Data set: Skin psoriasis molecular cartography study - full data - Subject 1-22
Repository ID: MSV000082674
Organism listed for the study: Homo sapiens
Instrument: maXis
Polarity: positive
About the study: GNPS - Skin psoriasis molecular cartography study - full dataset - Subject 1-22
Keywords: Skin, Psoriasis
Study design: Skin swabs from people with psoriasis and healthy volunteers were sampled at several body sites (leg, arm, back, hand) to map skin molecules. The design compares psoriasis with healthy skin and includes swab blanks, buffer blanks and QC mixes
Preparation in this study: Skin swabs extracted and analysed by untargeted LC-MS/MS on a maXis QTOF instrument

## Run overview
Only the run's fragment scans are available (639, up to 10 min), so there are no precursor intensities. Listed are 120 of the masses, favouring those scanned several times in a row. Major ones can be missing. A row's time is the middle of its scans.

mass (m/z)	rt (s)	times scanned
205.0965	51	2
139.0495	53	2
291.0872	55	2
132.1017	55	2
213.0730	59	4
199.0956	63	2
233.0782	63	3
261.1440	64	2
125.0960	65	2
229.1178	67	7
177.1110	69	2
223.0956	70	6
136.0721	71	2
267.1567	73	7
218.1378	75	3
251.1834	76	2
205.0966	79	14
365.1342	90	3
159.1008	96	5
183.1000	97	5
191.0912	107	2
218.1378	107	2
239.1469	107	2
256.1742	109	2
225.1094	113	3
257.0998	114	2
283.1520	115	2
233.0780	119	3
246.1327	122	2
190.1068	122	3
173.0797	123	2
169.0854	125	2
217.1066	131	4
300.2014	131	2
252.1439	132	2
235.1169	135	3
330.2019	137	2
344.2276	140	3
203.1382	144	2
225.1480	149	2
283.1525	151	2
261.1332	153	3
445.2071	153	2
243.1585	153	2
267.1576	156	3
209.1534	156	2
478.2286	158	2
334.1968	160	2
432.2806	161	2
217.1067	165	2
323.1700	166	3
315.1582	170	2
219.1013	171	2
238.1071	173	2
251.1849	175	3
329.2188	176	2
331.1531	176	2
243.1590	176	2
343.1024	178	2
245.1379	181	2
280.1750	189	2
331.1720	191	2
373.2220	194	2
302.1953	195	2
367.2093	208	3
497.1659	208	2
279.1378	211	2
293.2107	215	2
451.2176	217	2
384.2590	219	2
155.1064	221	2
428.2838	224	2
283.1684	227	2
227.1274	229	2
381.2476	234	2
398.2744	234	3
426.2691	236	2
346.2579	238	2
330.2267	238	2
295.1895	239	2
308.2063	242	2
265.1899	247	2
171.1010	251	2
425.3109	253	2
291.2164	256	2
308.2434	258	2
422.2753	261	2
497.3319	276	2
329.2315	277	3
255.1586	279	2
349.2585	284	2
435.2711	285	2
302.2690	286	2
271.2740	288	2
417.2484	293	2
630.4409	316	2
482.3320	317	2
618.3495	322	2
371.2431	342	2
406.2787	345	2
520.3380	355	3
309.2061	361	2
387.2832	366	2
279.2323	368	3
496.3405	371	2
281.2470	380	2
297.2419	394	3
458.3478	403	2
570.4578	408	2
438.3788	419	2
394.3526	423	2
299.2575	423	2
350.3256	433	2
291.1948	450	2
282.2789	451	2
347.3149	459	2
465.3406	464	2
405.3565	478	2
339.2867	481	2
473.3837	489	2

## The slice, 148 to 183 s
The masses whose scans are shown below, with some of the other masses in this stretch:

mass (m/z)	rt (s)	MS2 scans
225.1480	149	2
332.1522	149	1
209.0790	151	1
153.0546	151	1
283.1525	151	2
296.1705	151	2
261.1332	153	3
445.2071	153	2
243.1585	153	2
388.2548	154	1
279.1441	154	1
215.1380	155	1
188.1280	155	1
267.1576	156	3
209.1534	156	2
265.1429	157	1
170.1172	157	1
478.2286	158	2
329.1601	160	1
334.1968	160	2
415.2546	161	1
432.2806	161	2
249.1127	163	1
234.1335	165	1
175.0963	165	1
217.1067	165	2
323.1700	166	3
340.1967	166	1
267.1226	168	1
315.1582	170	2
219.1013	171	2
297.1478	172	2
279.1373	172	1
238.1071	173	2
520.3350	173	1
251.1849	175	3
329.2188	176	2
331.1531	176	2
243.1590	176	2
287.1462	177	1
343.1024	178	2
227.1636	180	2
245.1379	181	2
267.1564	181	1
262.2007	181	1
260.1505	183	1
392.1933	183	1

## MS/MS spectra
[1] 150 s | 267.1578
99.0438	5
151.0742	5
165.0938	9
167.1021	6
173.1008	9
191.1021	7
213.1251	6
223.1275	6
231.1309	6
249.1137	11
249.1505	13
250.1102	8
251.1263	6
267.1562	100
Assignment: Tentative composition C15H23O4+. This scan alone may not settle the call.

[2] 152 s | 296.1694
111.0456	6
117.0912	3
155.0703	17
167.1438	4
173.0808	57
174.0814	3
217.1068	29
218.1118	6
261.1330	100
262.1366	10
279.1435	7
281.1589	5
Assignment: [M+NH4]+ of C12H22O7; best candidate, uncertain: 6-[2-[2-(2-hydroxyethoxy)ethoxy]ethoxy]-6-oxohexanoic acid, O=C(O)CCCCC(=O)OCCOCCOCCO. Estimated probability 0.61.
Fragment ions:
- 279.1435 C12H23O7+ (NH3 lost)
- 261.1330 C12H21O6+ (H2O + NH3 lost)
- 217.1068 C10H17O5+
- 155.0703 C8H11O3+
Possible structures for C12H22O7 [M+NH4]+ (probability):
- 6-[2-[2-(2-hydroxyethoxy)ethoxy]ethoxy]-6-oxohexanoic acid, O=C(O)CCCCC(=O)OCCOCCOCCO (61%)
- not listed (39%)

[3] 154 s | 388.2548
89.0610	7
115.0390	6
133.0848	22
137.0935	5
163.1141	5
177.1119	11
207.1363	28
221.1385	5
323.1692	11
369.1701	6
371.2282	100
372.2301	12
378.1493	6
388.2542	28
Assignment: [M+NH4]+ of C16H34O9, probably Octaethylene glycol, OCCOCCOCCOCCOCCOCCOCCOCCO. Estimated probability 0.84. Likely class: Organooxygen compounds. This scan alone may not settle the call.
Fragment ions:
- 388.2542 C16H38NO9+ precursor
- 371.2282 C16H35O9+ (NH3 lost)
- 207.1363 C13H19O2+
- 177.1119 C8H17O4+ (piece *CCOCCOCCOCCO)
- 133.0848 C6H13O3+ (piece *CCOCCOCCO)
- 115.0390 C5H7O3+
Possible structures for C16H34O9 [M+NH4]+ (probability):
- Octaethylene glycol, OCCOCCOCCOCCOCCOCCOCCOCCO (84%)
- not listed (16%)

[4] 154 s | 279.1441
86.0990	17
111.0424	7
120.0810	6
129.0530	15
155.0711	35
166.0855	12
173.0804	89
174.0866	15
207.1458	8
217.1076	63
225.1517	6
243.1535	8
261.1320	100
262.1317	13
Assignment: Elutes with scan 2, and together they fit one molecule, C12H22O7, as [M+NH4]+ there and [M+H]+ here. So this ion is probably C12H23O7+.
Fragment ions:
- 261.1320 C12H21O6+ (H2O lost)
- 217.1076 C10H17O5+ (C2H6O2 lost)
- 173.0804 C8H13O4+

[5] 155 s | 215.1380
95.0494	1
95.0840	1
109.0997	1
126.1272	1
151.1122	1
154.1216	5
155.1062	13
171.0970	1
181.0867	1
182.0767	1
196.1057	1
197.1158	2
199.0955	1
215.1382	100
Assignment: C10H19N2O3+; most likely C10H18N2O3 as [M+H]+. No structure assigned. Estimated probability 0.77.
Fragment ions:
- 215.1382 C10H19N2O3+ precursor
- 155.1062 C9H15O2+ (CH4N2O lost)
- 154.1216 C9H16NO+ (CH3NO2 lost)
- 126.1272 C8H16N+ (C2H3NO3 lost)
- 95.0494 C6H7O+
Possible structures for C10H18N2O3 [M+H]+ (probability):
- Dethiobiotin, CC1NC(=O)NC1CCCCCC(=O)O (14%)
- methyl 3-[(carbamoylamino)methyl]-4-methylhex-2-enoate, CCC(C)C(=CC(=O)OC)CNC(N)=O (4%)
- 2-[4-[(carbamoylamino)methyl]cyclohexyl]acetic acid, NC(=O)NCC1CCC(CC(=O)O)CC1 (3%)
- not listed (79%)

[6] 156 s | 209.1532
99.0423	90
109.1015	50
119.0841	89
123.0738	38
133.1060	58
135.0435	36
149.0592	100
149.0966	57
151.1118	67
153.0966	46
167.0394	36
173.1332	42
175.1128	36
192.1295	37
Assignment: Mass differences fit 2 H2O to 173.1332. By mass alone: 149.0966 C10H13O+, 109.1015 C8H13+. Formula: undetermined. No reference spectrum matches.

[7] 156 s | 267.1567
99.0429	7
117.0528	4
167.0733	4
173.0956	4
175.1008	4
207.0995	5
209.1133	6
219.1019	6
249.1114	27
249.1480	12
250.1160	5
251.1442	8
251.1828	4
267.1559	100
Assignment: Tentative composition C13H24NaO4+.

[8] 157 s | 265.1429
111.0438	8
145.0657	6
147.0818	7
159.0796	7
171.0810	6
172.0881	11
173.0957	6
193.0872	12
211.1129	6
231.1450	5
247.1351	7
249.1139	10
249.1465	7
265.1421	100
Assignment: C15H21O4+; most likely C15H20O4 as [M+H]+. No structure assigned.

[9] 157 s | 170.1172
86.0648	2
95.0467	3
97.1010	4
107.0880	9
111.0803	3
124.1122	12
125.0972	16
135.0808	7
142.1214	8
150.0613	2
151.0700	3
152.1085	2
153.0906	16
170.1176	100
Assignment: Composition C9H16NO2+; not identified further. Estimated probability 1.00.
Fragment ions:
- 170.1176 C9H16NO2+ precursor
- 153.0906 C9H13O2+ (NH3 lost)
- 142.1214 C8H16NO+ (CO lost)
- 135.0808 C9H11O+ (H2O + NH3 lost)
- 124.1122 C8H14N+ (CH2O2 lost)
- 111.0803 C7H11O+ (C2H5NO lost)
- 97.1010 C7H13+ (C2H3NO2 lost)

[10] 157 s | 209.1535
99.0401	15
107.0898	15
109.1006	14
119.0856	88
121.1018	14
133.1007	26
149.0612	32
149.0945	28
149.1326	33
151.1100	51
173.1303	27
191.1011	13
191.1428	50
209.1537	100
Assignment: Composition C13H21O2+; not identified further.

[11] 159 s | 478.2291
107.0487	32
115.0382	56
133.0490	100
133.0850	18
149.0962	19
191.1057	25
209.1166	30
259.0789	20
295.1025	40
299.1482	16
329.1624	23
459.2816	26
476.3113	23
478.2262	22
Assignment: Composition C21H36NO11+; not identified further. Estimated probability 0.92. Likely class: Fatty Acyls.
Fragment ions:
- 478.2262 C21H36NO11+ precursor
- 329.1624 C19H23NO4+•
- 299.1482 C15H23O6+
- 295.1025 C11H19O9+
- 259.0789 C11H15O7+
- 209.1166 C12H17O3+
- 191.1057 C12H15O2+
- 149.0962 C10H13O+
- 133.0850 C6H13O3+
- 133.0490 C5H9O4+
- 115.0382 C5H7O3+
- 107.0487 C7H7O+

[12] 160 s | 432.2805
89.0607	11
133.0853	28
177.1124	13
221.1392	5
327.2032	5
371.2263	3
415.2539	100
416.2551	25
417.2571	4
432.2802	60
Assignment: [M+NH4]+ of C18H38O10, probably Nonaethylene glycol, OCCOCCOCCOCCOCCOCCOCCOCCOCCO. Estimated probability 0.84. Likely class: Organooxygen compounds.
Fragment ions:
- 415.2539 C18H39O10+ (NH3 lost)
- 221.1392 C10H21O5+ (piece *CCOCCOCCOCCOCCO)
- 177.1124 C8H17O4+ (piece *CCOCCOCCOCCO)
- 133.0853 C6H13O3+ (piece *CCOCCOCCO)
- 89.0607 C4H9O2+ (piece *CCOCCO)
Possible structures for C18H38O10 [M+NH4]+ (probability):
- Nonaethylene glycol, OCCOCCOCCOCCOCCOCCOCCOCCOCCO (84%)
- not listed (16%)

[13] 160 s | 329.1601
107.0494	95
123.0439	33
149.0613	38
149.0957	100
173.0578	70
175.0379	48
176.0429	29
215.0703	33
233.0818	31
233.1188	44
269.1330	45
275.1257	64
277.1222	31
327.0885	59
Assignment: Tentative composition C16H25O7+. This scan alone may not settle the call.

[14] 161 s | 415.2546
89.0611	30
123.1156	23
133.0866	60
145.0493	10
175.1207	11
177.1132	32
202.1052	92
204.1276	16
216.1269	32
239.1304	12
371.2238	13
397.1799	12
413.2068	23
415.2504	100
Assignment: Comes out with scan 12, and together they fit one molecule, C18H38O10, as [M+NH4]+ there and [M+H]+ here. That would make the ion C18H39O10+.

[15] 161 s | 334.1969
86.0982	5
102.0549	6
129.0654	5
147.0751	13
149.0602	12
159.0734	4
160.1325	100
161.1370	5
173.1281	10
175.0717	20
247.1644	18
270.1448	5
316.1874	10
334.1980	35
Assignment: C14H28N3O6+; most likely C14H27N3O6 as [M+H]+. No structure assigned. Estimated probability 0.98. Likely class: Polypeptides.
Fragment ions:
- 334.1980 C14H28N3O6+ precursor
- 316.1874 C14H26N3O5+ (H2O lost)
- 270.1448 C12H20N3O4+
- 247.1644 C11H23N2O4+ (C3H5NO2 lost)
- 175.0717 C6H11N2O4+
- 173.1281 C8H17N2O2+
- 160.1325 C8H18NO2+
- 149.0602 C9H9O2+
- 147.0751 C5H11N2O3+
- 129.0654 C5H9N2O2+
- 102.0549 C4H8NO2+
Possible structures for C14H27N3O6 [M+H]+ (probability):
- CCOC(=O)C(CC(C)C)NC(=O)C(CO)NC(=O)C(N)CO (in silico) (12%)
- not listed (88%)

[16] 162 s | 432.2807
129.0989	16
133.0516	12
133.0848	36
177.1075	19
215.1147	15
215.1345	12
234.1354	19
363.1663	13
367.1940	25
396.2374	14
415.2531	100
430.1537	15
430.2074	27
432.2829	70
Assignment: [M+NH4]+ of C18H38O10, probably Nonaethylene glycol, OCCOCCOCCOCCOCCOCCOCCOCCOCCO. This scan alone may not settle the call. Estimated probability 0.79.
Fragment ions:
- 432.2829 C18H42NO10+ precursor
- 415.2531 C18H39O10+ (NH3 lost)
- 133.0848 C6H13O3+ (piece *CCOCCOCCO)
Possible structures for C18H38O10 [M+NH4]+ (probability):
- Nonaethylene glycol, OCCOCCOCCOCCOCCOCCOCCOCCOCCO (79%)
- not listed (21%)

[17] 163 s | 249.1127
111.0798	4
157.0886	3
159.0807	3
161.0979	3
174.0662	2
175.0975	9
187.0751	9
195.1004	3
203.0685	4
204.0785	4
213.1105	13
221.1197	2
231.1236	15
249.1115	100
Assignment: Tentative composition C14H17O4+.

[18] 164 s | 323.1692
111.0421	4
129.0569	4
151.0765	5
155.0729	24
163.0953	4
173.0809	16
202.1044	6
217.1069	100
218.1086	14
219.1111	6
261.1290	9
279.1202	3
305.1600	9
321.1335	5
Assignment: C14H27O8+; most likely C14H26O8 as [M+H]+. No structure assigned. Estimated probability 0.82. Likely class: Fatty Acyls.
Fragment ions:
- 305.1600 C14H25O7+ (H2O lost)
- 217.1069 C10H17O5+
- 173.0809 C8H13O4+
Possible structures for C14H26O8 [M+H]+ (probability):
- bis[2-(2-hydroxyethoxy)ethyl] hexanedioate, O=C(CCCCC(=O)OCCOCCO)OCCOCCO (31%)
- O=C(O)CCCCC(=O)OCCOCCOCCOCCO (14%)
- bis[2-(methoxymethoxy)ethyl] hexanedioate, COCOCCOC(=O)CCCCC(=O)OCCOCOC (13%)
- CCCC(=O)OCC(O)C(O)C(O)C(O)COC(=O)CCC (4%)
- bis(1,2-dimethoxyethyl) hexanedioate, COCC(OC)OC(=O)CCCCC(=O)OC(COC)OC (3%)
- not listed (35%)

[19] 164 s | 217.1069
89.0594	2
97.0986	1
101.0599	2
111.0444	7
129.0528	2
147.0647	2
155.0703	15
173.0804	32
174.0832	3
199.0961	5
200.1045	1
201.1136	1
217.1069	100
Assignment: Composition C10H17O5+; not identified further. This scan alone may not settle the call. Estimated probability 0.97.
Fragment ions:
- 217.1069 C10H17O5+ precursor
- 199.0961 C10H15O4+ (H2O lost)
- 173.0804 C8H13O4+ (C2H4O lost)
- 155.0703 C8H11O3+ (C2H6O2 lost)
- 147.0647 C6H11O4+ (C4H6O lost)
- 111.0444 C6H7O2+
- 101.0599 C5H9O2+
- 89.0594 C4H9O2+

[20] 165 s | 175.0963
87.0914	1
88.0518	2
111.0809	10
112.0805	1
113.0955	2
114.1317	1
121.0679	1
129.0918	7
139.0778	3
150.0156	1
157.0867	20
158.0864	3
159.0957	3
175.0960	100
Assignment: C8H15O4+; most likely C8H14O4 as [M+H]+. No structure assigned. This scan alone may not settle the call. Estimated probability 0.81.
Fragment ions:
- 175.0960 C8H15O4+ precursor
- 157.0867 C8H13O3+ (H2O lost)
- 129.0918 C7H13O2+ (CH2O2 lost)
- 113.0955 C7H13O+ (CH2O3 lost)
- 111.0809 C7H11O+ (CH2O2 + H2O lost)
Possible structures for C8H14O4 [M+H]+ (probability):
- Suberic acid, O=C(O)CCCCCCC(=O)O (17%)
- not listed (83%)

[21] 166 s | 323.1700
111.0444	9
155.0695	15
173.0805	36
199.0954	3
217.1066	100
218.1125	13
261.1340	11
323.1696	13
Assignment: [M+H]+ of C14H26O8, probably bis[2-(2-hydroxyethoxy)ethyl] hexanedioate, O=C(CCCCC(=O)OCCOCCO)OCCOCCO. Estimated probability 0.73. Likely class: Fatty Acyls.
Fragment ions:
- 323.1696 C14H27O8+ precursor
- 261.1340 C12H21O6+ (piece *CCOC(=O)CCCCC(=O)OCCOCCO)
- 217.1066 C10H17O5+ (piece *C(=O)CCCCC(=O)OCCOCCO)
- 173.0805 C8H13O4+
- 155.0695 C8H11O3+
- 111.0444 C6H7O2+
Possible structures for C14H26O8 [M+H]+ (probability):
- bis[2-(2-hydroxyethoxy)ethyl] hexanedioate, O=C(CCCCC(=O)OCCOCCO)OCCOCCO (73%)
- not listed (27%)

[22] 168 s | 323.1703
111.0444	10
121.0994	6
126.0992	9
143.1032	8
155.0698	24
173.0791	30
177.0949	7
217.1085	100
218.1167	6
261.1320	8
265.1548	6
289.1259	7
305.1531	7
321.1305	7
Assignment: Composition C14H27O8+; not identified further. This scan alone may not settle the call.

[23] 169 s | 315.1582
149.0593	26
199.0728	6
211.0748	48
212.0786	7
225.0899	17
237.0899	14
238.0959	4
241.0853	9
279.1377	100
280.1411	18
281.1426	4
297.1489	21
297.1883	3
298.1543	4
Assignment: Composition C19H23O4+; not identified further. Estimated probability 1.00.
Fragment ions:
- 297.1489 C19H21O3+ (H2O lost)
- 279.1377 C19H19O2+ (2 H2O lost)
- 241.0853 C15H13O3+ (C4H10O lost)
- 237.0899 C16H13O2+
- 225.0899 C15H13O2+ (C4H10O2 lost)
- 211.0748 C14H11O2+
- 149.0593 C9H9O2+

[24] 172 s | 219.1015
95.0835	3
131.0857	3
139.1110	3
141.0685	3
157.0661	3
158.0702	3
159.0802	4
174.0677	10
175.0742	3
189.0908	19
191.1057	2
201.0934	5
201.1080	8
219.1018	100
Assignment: Composition C13H15O3+; not identified further. May be an in-source fragment. Estimated probability 1.00.
Fragment ions:
- 219.1018 C13H15O3+ precursor
- 191.1057 C12H15O2+ (CO lost)
- 189.0908 C12H13O2+ (CH2O lost)
- 175.0742 C11H11O2+ (C2H4O lost)
- 174.0677 C11H10O2+•
- 159.0802 C11H11O+ (C2H4O2 lost)
- 141.0685 C11H9+ (C2H6O3 lost)
- 131.0857 C10H11+ (C3H4O3 lost)

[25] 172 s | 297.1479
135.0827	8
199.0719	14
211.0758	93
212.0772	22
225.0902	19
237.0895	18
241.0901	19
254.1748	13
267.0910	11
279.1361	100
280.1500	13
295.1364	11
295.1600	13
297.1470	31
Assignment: C19H21O3+; most likely C19H20O3 as [M+H]+. No structure assigned. Estimated probability 0.76.
Fragment ions:
- 297.1470 C19H21O3+ precursor
- 279.1361 C19H19O2+ (H2O lost)
- 237.0895 C16H13O2+ (C3H8O lost)
- 225.0902 C15H13O2+ (C4H8O lost)
- 211.0758 C14H11O2+ (C5H10O lost)
Possible structures for C19H22O4 [M+H-H2O]+ (probability):
- Oc1ccc2cc1-c1cc(ccc1O)CCC(O)CC(O)CC2 (10%)
- not listed (90%)

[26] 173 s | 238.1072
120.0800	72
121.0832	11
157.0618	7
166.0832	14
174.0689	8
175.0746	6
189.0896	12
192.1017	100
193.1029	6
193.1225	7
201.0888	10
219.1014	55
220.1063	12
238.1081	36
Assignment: [M+H]+ of C12H15NO4; a weak lead is N-lactoyl-phenylalanine, CC(O)C(=O)NC(Cc1ccccc1)C(=O)O or something close to it. This scan alone may not settle the call. Estimated probability 0.54.
Fragment ions:
- 238.1081 C12H16NO4+ precursor
- 192.1017 C11H14NO2+ (CH2O2 lost)
- 175.0746 C11H11O2+ (CH5NO2 lost)
- 120.0800 C8H10N+
Possible structures for C12H15NO4 [M+H]+ (probability):
- N-lactoyl-phenylalanine, CC(O)C(=O)NC(Cc1ccccc1)C(=O)O (19%)
- 2-[(2-methoxyacetyl)amino]-3-phenylpropanoic acid, COCC(=O)NC(Cc1ccccc1)C(=O)O (3%)
- not listed (78%)

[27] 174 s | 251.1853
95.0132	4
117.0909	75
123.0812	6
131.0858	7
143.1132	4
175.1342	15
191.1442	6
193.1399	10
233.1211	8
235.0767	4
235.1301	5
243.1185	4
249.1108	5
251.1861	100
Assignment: Tentative composition C12H27O5+. Estimated probability 0.59.
Fragment ions:
- 251.1861 C12H27O5+ precursor
- 131.0858 C10H11+
- 123.0812 C8H11O+
- 117.0909 C6H13O2+
Possible structures for C12H26O5 [M+H]+ (probability):
- Tetrapropylene glycol, CC(O)COC(C)COC(C)COC(C)CO (9%)
- CC(O)COC(C)COCC(C)OCC(C)O (3%)
- not listed (88%)

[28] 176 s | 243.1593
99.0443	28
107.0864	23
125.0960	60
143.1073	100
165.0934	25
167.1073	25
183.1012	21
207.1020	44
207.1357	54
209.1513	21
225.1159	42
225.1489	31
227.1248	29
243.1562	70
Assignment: Mass differences fit H2O to 225.1489. By mass alone: 143.1073 C8H15O2+, 107.0864 C8H11+. Formula: undetermined. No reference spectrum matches.

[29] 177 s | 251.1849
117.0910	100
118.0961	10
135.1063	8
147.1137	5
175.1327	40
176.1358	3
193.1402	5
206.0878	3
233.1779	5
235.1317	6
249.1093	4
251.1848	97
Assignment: Formula candidates: C12H27O5+, score 0.65. Top candidate: [M+H]+ of C12H26O5. If C12H27O5+: fragments: 175.1327 C9H19O3+, 117.0910 C6H13O2+. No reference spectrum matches.

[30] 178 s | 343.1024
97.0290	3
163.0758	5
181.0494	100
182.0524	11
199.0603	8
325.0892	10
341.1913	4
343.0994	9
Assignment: Composition C15H19O9+; not identified further. Estimated probability 0.99.
Fragment ions:
- 343.0994 C15H19O9+ precursor
- 325.0892 C15H17O8+ (H2O lost)
- 199.0603 C9H11O5+
- 181.0494 C9H9O4+
- 163.0758 C10H11O2+

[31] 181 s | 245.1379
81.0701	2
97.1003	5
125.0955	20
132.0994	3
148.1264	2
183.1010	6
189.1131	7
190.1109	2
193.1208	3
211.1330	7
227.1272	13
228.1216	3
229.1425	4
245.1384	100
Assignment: Composition C12H21O5+; not identified further. Estimated probability 0.95.
Fragment ions:
- 245.1384 C12H21O5+ precursor
- 227.1272 C12H19O4+ (H2O lost)
- 189.1131 C9H17O4+ (C3H4O lost)
- 183.1010 C10H15O3+ (C2H6O2 lost)
- 125.0955 C8H13O+
- 97.1003 C7H13+
- 81.0701 C6H9+
Possible structures for C12H20O5 [M+H]+ (probability):
- CC(=O)OC1C(C)OC(C)C(C)C1OC(C)=O (14%)
- CCC1OC(C)CC(OC(C)=O)C1OC(C)=O (6%)
- (4-acetyloxy-3,6-dimethyloxan-2-yl)methyl acetate, CC(=O)OCC1OC(C)CC(OC(C)=O)C1C (5%)
- not listed (75%)

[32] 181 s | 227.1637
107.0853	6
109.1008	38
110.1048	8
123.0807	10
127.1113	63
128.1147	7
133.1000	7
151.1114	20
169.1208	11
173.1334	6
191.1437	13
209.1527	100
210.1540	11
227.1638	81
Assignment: Composition C13H23O3+; not identified further. Estimated probability 1.00.
Fragment ions:
- 227.1638 C13H23O3+ precursor
- 209.1527 C13H21O2+ (H2O lost)
- 191.1437 C13H19O+ (2 H2O lost)
- 173.1334 C13H17+ (3 H2O lost)
- 169.1208 C10H17O2+ (C3H6O lost)
- 151.1114 C10H15O+ (C3H8O2 lost)
- 133.1000 C10H13+
- 127.1113 C8H15O+
- 123.0807 C8H11O+
- 109.1008 C8H13+
- 107.0853 C8H11+

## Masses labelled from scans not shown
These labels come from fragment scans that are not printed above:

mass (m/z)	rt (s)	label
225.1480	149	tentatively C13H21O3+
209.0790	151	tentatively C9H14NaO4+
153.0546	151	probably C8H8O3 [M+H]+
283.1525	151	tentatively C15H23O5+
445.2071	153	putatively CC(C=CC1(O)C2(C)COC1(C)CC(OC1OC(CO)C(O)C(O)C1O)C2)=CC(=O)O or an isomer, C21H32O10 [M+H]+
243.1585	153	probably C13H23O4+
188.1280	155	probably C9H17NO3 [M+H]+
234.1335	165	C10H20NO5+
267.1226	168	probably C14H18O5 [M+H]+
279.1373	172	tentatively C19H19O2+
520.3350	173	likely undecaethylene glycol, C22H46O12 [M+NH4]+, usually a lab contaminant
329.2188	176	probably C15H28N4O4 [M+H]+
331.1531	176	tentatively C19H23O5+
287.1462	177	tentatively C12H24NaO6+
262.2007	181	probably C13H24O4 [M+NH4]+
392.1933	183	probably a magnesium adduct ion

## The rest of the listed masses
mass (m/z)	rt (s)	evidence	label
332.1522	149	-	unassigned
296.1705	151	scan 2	tentatively 6-[2-[2-(2-hydroxyethoxy)ethoxy]ethoxy]-6-oxohexanoic acid, C12H22O7 [M+NH4]+, usually a lab contaminant
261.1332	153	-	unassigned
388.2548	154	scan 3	likely Octaethylene glycol, C16H34O9 [M+NH4]+, usually a lab contaminant
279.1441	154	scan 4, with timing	probably [M+H]+ of the molecule that gives 296.1705 (C12H22O7), usually a lab contaminant
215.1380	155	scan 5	probably C10H18N2O3 [M+H]+
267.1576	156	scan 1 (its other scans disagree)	tentatively C15H23O4+
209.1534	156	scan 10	probably C13H21O2+
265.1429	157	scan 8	probably C15H20O4 [M+H]+
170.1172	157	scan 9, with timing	probably [M+H-H2O]+ of the molecule that gives 188.1280 (C9H17NO3)
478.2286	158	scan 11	C21H36NO11+
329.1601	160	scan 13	tentatively C16H25O7+
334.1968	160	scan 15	probably C14H27N3O6 [M+H]+
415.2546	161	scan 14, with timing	probably [M+H]+ of the molecule that gives 432.2806 (likely Nonaethylene glycol), usually a lab contaminant
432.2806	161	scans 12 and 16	likely Nonaethylene glycol, C18H38O10 [M+NH4]+, usually a lab contaminant
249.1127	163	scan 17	tentatively C14H17O4+
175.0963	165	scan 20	probably C8H14O4 [M+H]+
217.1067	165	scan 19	probably C10H17O5+
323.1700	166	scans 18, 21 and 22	likely bis[2-(2-hydroxyethoxy)ethyl] hexanedioate, C14H26O8 [M+H]+, usually a lab contaminant
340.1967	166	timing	probably [M+NH4]+ of the molecule that gives 323.1700 (likely bis[2-(2-hydroxyethoxy)ethyl] hexanedioate), usually a lab contaminant
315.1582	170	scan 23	C19H23O4+
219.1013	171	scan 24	C13H15O3+
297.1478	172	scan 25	probably C19H20O3 [M+H]+
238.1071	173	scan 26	tentatively N-lactoyl-phenylalanine or an isomer, C12H15NO4 [M+H]+
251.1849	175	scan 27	tentatively C12H27O5+
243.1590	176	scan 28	unassigned
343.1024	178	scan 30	C15H19O9+
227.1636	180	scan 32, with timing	probably [M+H-H2O]+ of the molecule that gives 262.2007 (C13H24O4)
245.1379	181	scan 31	C12H21O5+
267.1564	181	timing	probably [M+Na]+ of the molecule that gives 262.2007 (C13H24O4)
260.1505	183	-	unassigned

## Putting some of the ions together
- At 151 s, 2 masses probably come from one molecule, tentatively 6-[2-[2-(2-hydroxyethoxy)ethoxy]ethoxy]-6-oxohexanoic acid (C12H22O7), usually a lab contaminant: 296.1705 [M+NH4]+ and 279.1441 [M+H]+.
- At 155 s, 2 masses probably come from one molecule, C9H17NO3: 188.1280 [M+H]+ and 170.1172 [M+H-H2O]+.
- At 161 s, 2 masses probably come from one molecule, likely Nonaethylene glycol (C18H38O10), usually a lab contaminant: 432.2806 [M+NH4]+ and 415.2546 [M+H]+.
- At 166 s, 2 masses probably come from one molecule, likely bis[2-(2-hydroxyethoxy)ethyl] hexanedioate (C14H26O8), usually a lab contaminant: 323.1700 [M+H]+ and 340.1967 [M+NH4]+.
- At 181 s, 3 masses probably come from one molecule, C13H24O4: 262.2007 [M+NH4]+, 267.1564 [M+Na]+ and 227.1636 [M+H-H2O]+.